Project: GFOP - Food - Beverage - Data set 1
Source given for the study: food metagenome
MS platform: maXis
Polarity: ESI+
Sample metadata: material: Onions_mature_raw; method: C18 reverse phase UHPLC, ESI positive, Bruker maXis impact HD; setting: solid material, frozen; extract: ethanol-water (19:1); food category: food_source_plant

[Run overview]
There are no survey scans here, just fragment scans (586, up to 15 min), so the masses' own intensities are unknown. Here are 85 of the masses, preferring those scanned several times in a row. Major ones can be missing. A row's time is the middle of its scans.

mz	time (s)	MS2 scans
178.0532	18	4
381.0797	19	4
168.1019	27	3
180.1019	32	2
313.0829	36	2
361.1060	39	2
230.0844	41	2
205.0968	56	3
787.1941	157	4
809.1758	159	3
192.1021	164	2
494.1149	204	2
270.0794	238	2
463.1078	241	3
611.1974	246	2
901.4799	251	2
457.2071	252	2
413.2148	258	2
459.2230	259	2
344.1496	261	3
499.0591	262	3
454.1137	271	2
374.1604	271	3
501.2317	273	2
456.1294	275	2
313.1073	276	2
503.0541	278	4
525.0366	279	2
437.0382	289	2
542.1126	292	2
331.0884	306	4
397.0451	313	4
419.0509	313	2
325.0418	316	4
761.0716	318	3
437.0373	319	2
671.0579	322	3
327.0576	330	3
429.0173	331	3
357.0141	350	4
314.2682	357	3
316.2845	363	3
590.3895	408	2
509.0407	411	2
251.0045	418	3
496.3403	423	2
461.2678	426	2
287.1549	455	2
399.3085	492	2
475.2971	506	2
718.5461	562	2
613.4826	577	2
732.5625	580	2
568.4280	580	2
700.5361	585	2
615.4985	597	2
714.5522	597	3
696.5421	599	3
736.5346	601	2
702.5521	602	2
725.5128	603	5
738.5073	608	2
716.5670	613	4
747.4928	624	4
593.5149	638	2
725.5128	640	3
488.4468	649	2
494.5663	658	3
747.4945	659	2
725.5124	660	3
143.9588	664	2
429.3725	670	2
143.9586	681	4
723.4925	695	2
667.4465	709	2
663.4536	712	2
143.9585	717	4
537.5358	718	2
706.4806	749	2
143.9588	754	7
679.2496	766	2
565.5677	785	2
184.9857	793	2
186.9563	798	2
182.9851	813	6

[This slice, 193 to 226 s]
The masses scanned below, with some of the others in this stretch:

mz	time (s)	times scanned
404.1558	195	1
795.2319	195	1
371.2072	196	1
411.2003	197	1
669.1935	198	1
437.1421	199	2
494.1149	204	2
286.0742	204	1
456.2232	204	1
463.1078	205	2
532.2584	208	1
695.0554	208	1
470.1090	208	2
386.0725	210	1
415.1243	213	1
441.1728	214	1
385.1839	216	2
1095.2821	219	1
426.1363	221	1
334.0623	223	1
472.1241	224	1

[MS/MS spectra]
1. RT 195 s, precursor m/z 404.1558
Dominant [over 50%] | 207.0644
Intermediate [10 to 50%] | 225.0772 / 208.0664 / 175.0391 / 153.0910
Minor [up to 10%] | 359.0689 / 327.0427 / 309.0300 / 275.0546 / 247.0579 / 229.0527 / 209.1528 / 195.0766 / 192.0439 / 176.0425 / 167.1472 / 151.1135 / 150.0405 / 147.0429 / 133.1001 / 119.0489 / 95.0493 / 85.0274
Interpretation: [M+NH4]+ of C17H22O10: Sinapoylhexoside, COc1cc(C=CC(=O)OC2OC(CO)C(O)C(O)C2O)cc(OC)c1O, or an isomer much like it. (p = 0.91).
Candidates for C17H22O10 [M+NH4]+, with the chance of each:
Sinapoylhexoside, COc1cc(C=CC(=O)OC2OC(CO)C(O)C(O)C2O)cc(OC)c1O: 35%
Sinapic acid O-glucoside, COc1cc(C=CC(=O)O)cc(OC)c1OC1OC(CO)C(O)C(O)C1O: 13%
other: 52%
Fragment ions:
95.0493 = C6H7O+
119.0489 = C8H7O+
153.0910 = C9H13O2+
175.0391 = C10H7O3+
207.0644 = C11H11O4+
209.1528 = C13H21O2+
275.0546 = C14H11O6+

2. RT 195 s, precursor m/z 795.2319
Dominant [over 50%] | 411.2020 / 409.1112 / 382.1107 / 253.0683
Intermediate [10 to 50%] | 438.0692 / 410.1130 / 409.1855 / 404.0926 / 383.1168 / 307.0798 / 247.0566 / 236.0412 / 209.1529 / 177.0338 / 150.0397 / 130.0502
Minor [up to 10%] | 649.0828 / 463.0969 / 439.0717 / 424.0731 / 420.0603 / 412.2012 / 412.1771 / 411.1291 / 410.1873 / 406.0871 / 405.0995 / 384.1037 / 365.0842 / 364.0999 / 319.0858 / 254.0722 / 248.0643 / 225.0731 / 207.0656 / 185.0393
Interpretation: Appears at about the same time as scan 1, and together they fit one molecule, C17H22O10, as [M+NH4]+ there and [2M+Na]+ here. The ion is then C34H44NaO20+.
Fragment ions:
207.0656 = C11H11O4+
209.1529 = C13H21O2+
225.0731 = C9H14NaO5+
253.0683 = C10H14NaO6+
307.0798 = C13H16NaO7+
382.1107 = C14H22O12+•
404.0926 = C14H21NaO12+•
405.0995 = C14H22NaO12+
409.1112 = C17H22NaO10+
409.1855 = C21H29O8+
411.1291 = C19H23O10+
411.2020 = C21H31O8+

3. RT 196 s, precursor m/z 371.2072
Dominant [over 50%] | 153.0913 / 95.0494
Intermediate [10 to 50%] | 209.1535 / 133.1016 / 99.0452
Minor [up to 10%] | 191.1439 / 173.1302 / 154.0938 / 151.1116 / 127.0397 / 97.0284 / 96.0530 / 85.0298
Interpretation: Likely formula C19H30O7 ([M+H]+, ion C19H31O7+). (p = 0.85).
Fragment ions:
95.0494 = C6H7O+
127.0397 = C6H7O3+
133.1016 = C10H13+
153.0913 = C9H13O2+
191.1439 = C13H19O+
209.1535 = C13H21O2+

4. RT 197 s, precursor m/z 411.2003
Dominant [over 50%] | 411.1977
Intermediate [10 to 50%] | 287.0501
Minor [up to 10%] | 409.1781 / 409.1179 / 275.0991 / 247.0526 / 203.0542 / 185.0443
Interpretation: Best ion formula, uncertain: C19H32NaO8+. This ion alone may not settle the call.

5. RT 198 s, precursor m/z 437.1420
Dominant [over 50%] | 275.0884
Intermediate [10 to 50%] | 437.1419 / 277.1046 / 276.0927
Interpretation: Best ion formula, uncertain: C19H26NaO10+. (p = 0.84).
Fragment ions:
275.0884 = C13H16NaO5+
277.1046 = C13H18NaO5+
437.1419 = C19H26NaO10+ precursor

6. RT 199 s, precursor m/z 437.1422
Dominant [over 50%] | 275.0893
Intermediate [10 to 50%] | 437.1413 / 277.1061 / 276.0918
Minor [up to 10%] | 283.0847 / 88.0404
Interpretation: Best ion formula, uncertain: C19H26NaO10+. (p = 0.84).
Fragment ions:
275.0893 = C13H16NaO5+
277.1061 = C15H17O5+
437.1413 = C19H26NaO10+ precursor

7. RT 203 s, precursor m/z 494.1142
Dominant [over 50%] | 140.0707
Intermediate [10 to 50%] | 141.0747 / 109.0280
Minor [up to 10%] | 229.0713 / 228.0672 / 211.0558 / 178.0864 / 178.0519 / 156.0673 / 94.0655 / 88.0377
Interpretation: By mass alone: 140.0707 C7H10NO2+, 94.0655 C6H8N+.

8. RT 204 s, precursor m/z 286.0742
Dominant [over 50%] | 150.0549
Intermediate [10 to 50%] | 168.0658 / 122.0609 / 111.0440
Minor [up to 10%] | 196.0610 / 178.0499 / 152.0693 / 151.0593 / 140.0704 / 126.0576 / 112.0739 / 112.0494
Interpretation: Best ion formula, uncertain: C12H16NO5S+. (p = 0.87).
Fragment ions:
111.0440 = C6H7O2+
122.0609 = C7H8NO+
140.0704 = C7H10NO2+
150.0549 = C8H8NO2+
168.0658 = C8H10NO3+
178.0499 = C9H8NO3+
196.0610 = C9H10NO4+ (loss of C3H6OS)

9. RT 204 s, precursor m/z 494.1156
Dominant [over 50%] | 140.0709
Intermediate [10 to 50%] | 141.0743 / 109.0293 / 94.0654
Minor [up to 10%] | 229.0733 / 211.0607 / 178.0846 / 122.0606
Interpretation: By mass alone: 140.0709 C7H10NO2+, 94.0654 C6H8N+.

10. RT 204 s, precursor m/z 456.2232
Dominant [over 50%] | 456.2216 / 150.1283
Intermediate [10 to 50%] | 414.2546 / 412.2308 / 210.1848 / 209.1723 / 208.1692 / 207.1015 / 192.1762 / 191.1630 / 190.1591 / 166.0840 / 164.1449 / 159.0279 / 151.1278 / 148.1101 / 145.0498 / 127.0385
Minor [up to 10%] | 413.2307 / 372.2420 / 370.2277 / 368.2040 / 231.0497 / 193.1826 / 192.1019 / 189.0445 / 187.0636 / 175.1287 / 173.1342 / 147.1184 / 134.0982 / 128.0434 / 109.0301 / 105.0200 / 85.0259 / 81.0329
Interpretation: By mass alone: 150.1283 C10H16N+, 145.0498 C6H9O4+.

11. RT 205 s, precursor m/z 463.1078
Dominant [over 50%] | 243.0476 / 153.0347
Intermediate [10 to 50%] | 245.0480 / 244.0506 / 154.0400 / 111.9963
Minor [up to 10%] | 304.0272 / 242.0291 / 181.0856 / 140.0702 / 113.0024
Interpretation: Formula candidates: C18H24N4NaO5S2+, score 0.10.

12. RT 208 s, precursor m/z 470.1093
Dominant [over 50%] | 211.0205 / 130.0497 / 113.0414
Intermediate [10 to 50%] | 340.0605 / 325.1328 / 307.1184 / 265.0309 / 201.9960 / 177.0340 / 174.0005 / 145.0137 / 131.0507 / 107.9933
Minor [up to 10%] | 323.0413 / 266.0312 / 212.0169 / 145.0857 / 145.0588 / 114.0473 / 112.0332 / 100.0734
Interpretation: By mass alone: 145.0137 C5H5O5+, 130.0497 C5H8NO3+.

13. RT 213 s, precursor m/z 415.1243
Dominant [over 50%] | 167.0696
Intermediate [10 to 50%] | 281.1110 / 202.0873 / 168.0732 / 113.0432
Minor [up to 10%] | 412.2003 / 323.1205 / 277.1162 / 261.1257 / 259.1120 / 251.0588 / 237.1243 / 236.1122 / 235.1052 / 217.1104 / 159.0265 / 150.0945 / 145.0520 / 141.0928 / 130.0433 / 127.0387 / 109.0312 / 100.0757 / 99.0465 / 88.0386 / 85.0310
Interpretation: By mass alone: 127.0387 C6H7O3+, 100.0757 C5H10NO+.

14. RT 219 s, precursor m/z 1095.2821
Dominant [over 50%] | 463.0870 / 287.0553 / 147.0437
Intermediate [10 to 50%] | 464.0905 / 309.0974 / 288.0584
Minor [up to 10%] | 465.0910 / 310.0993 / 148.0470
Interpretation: Composition C48H55O29+; not identified further. (p = 0.97).
Fragment ions:
147.0437 = C9H7O2+
287.0553 = C15H11O6+
309.0974 = C15H17O7+
463.0870 = C21H19O12+

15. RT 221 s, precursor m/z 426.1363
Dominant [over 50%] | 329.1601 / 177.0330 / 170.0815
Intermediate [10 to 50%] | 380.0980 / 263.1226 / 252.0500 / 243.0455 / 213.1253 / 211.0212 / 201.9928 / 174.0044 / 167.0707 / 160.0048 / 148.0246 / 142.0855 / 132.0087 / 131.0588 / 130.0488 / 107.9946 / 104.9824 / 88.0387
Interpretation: By mass alone: 170.0815 C8H12NO3+, 167.0707 C9H11O3+, 88.0387 C3H6NO2+.

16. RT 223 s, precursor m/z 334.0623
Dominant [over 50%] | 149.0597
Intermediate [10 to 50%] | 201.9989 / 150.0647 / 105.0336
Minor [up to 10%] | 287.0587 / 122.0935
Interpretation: Formula candidates: C16H13N3NaO2S+, score 0.09.

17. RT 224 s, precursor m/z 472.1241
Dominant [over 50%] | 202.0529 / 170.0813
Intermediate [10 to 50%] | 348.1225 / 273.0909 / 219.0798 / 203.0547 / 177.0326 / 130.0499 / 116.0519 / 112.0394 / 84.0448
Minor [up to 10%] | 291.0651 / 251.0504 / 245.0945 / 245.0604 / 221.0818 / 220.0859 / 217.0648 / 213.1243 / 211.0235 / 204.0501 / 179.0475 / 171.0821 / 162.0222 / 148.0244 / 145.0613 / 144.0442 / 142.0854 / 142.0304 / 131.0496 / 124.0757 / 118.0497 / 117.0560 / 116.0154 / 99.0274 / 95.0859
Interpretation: By mass alone: 170.0813 C8H12NO3+, 130.0499 C5H8NO3+, 124.0757 C7H10NO+, 112.0394 C5H6NO2+, 84.0448 C4H6NO+.

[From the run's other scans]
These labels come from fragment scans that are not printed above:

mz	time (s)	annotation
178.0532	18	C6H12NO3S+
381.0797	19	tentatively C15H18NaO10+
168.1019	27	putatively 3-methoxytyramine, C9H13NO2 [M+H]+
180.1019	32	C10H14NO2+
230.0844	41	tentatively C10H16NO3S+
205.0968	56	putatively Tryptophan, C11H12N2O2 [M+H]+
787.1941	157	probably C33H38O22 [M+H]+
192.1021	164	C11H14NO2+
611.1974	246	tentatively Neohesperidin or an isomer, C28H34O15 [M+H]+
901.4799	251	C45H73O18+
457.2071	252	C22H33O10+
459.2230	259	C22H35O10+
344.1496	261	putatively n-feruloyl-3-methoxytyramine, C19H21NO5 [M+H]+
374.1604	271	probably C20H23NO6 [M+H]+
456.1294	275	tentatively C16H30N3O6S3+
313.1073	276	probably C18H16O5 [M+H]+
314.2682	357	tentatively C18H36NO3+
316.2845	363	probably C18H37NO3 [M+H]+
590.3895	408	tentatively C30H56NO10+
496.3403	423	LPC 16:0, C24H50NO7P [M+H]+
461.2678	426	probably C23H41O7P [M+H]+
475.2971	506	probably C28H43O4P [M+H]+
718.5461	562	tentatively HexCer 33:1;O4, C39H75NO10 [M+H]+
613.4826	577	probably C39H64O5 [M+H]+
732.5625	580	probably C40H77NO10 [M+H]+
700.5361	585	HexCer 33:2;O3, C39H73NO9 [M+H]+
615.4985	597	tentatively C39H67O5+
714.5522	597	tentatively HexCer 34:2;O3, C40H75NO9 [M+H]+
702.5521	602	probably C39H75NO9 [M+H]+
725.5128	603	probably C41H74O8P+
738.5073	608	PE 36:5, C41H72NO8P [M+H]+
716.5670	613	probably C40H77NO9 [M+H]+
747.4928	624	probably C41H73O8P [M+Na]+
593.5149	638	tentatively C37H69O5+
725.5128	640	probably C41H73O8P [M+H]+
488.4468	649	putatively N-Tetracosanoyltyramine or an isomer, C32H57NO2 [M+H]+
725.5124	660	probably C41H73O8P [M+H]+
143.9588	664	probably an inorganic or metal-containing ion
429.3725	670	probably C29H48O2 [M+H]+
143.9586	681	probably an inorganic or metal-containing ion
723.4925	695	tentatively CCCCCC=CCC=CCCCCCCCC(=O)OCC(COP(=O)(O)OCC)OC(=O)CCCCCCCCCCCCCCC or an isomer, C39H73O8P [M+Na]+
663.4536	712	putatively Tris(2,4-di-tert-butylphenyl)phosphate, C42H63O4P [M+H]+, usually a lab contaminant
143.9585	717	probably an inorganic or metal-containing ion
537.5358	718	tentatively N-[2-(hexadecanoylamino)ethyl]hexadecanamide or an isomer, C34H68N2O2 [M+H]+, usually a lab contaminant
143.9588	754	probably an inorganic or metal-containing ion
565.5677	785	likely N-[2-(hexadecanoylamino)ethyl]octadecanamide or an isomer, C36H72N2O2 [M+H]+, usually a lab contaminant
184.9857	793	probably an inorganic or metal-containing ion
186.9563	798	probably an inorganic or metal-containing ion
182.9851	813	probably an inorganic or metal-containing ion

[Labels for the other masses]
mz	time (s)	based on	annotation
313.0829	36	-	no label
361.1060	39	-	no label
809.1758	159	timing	probably [M+Na]+ of the molecule that gives 787.1941 (C33H38O22)
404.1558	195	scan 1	Sinapoylhexoside or an isomer, C17H22O10 [M+NH4]+
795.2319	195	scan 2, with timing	probably [2M+Na]+ of the molecule that gives 404.1558 (Sinapoylhexoside or an isomer)
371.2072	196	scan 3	probably C19H30O7 [M+H]+
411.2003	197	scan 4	tentatively C19H32NaO8+
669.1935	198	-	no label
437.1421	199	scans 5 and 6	tentatively C19H26NaO10+
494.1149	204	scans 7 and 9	no label
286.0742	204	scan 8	tentatively C12H16NO5S+
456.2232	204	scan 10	no label
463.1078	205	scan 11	no label
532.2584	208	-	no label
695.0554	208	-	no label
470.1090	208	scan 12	no label
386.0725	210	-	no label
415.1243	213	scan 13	no label
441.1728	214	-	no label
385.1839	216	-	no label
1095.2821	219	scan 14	C48H55O29+
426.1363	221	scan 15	no label
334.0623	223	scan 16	no label
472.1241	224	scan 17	no label
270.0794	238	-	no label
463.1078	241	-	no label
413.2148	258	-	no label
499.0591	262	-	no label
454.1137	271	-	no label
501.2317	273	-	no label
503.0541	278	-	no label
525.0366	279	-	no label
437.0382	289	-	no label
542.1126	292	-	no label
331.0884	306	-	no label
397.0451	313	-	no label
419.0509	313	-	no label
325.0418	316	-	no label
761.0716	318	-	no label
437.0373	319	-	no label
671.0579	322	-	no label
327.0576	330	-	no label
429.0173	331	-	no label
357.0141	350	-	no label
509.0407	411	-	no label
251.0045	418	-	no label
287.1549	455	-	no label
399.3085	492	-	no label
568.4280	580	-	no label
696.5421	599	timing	probably [M+H-H2O]+ of the molecule that gives 714.5522 (tentatively HexCer 34:2;O3)
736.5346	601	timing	probably [M+Na]+ of the molecule that gives 714.5522 (tentatively HexCer 34:2;O3)
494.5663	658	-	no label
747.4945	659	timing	probably [M+Na]+ of the molecule that gives 725.5124 (C41H73O8P)
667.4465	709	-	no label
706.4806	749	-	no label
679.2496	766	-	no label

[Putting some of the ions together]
- At 157 s, 2 masses probably come from one molecule, C33H38O22: 787.1941 [M+H]+ and 809.1758 [M+Na]+.
- At 195 s, 2 masses probably come from one molecule, Sinapoylhexoside or an isomer (C17H22O10): 404.1558 [M+NH4]+ and 795.2319 [2M+Na]+.
- At 597 s, 3 masses probably come from one molecule, tentatively HexCer 34:2;O3 (C40H75NO9): 714.5522 [M+H]+, 736.5346 [M+Na]+ and 696.5421 [M+H-H2O]+.
- At 660 s, 2 masses probably come from one molecule, C41H73O8P: 725.5124 [M+H]+ and 747.4945 [M+Na]+.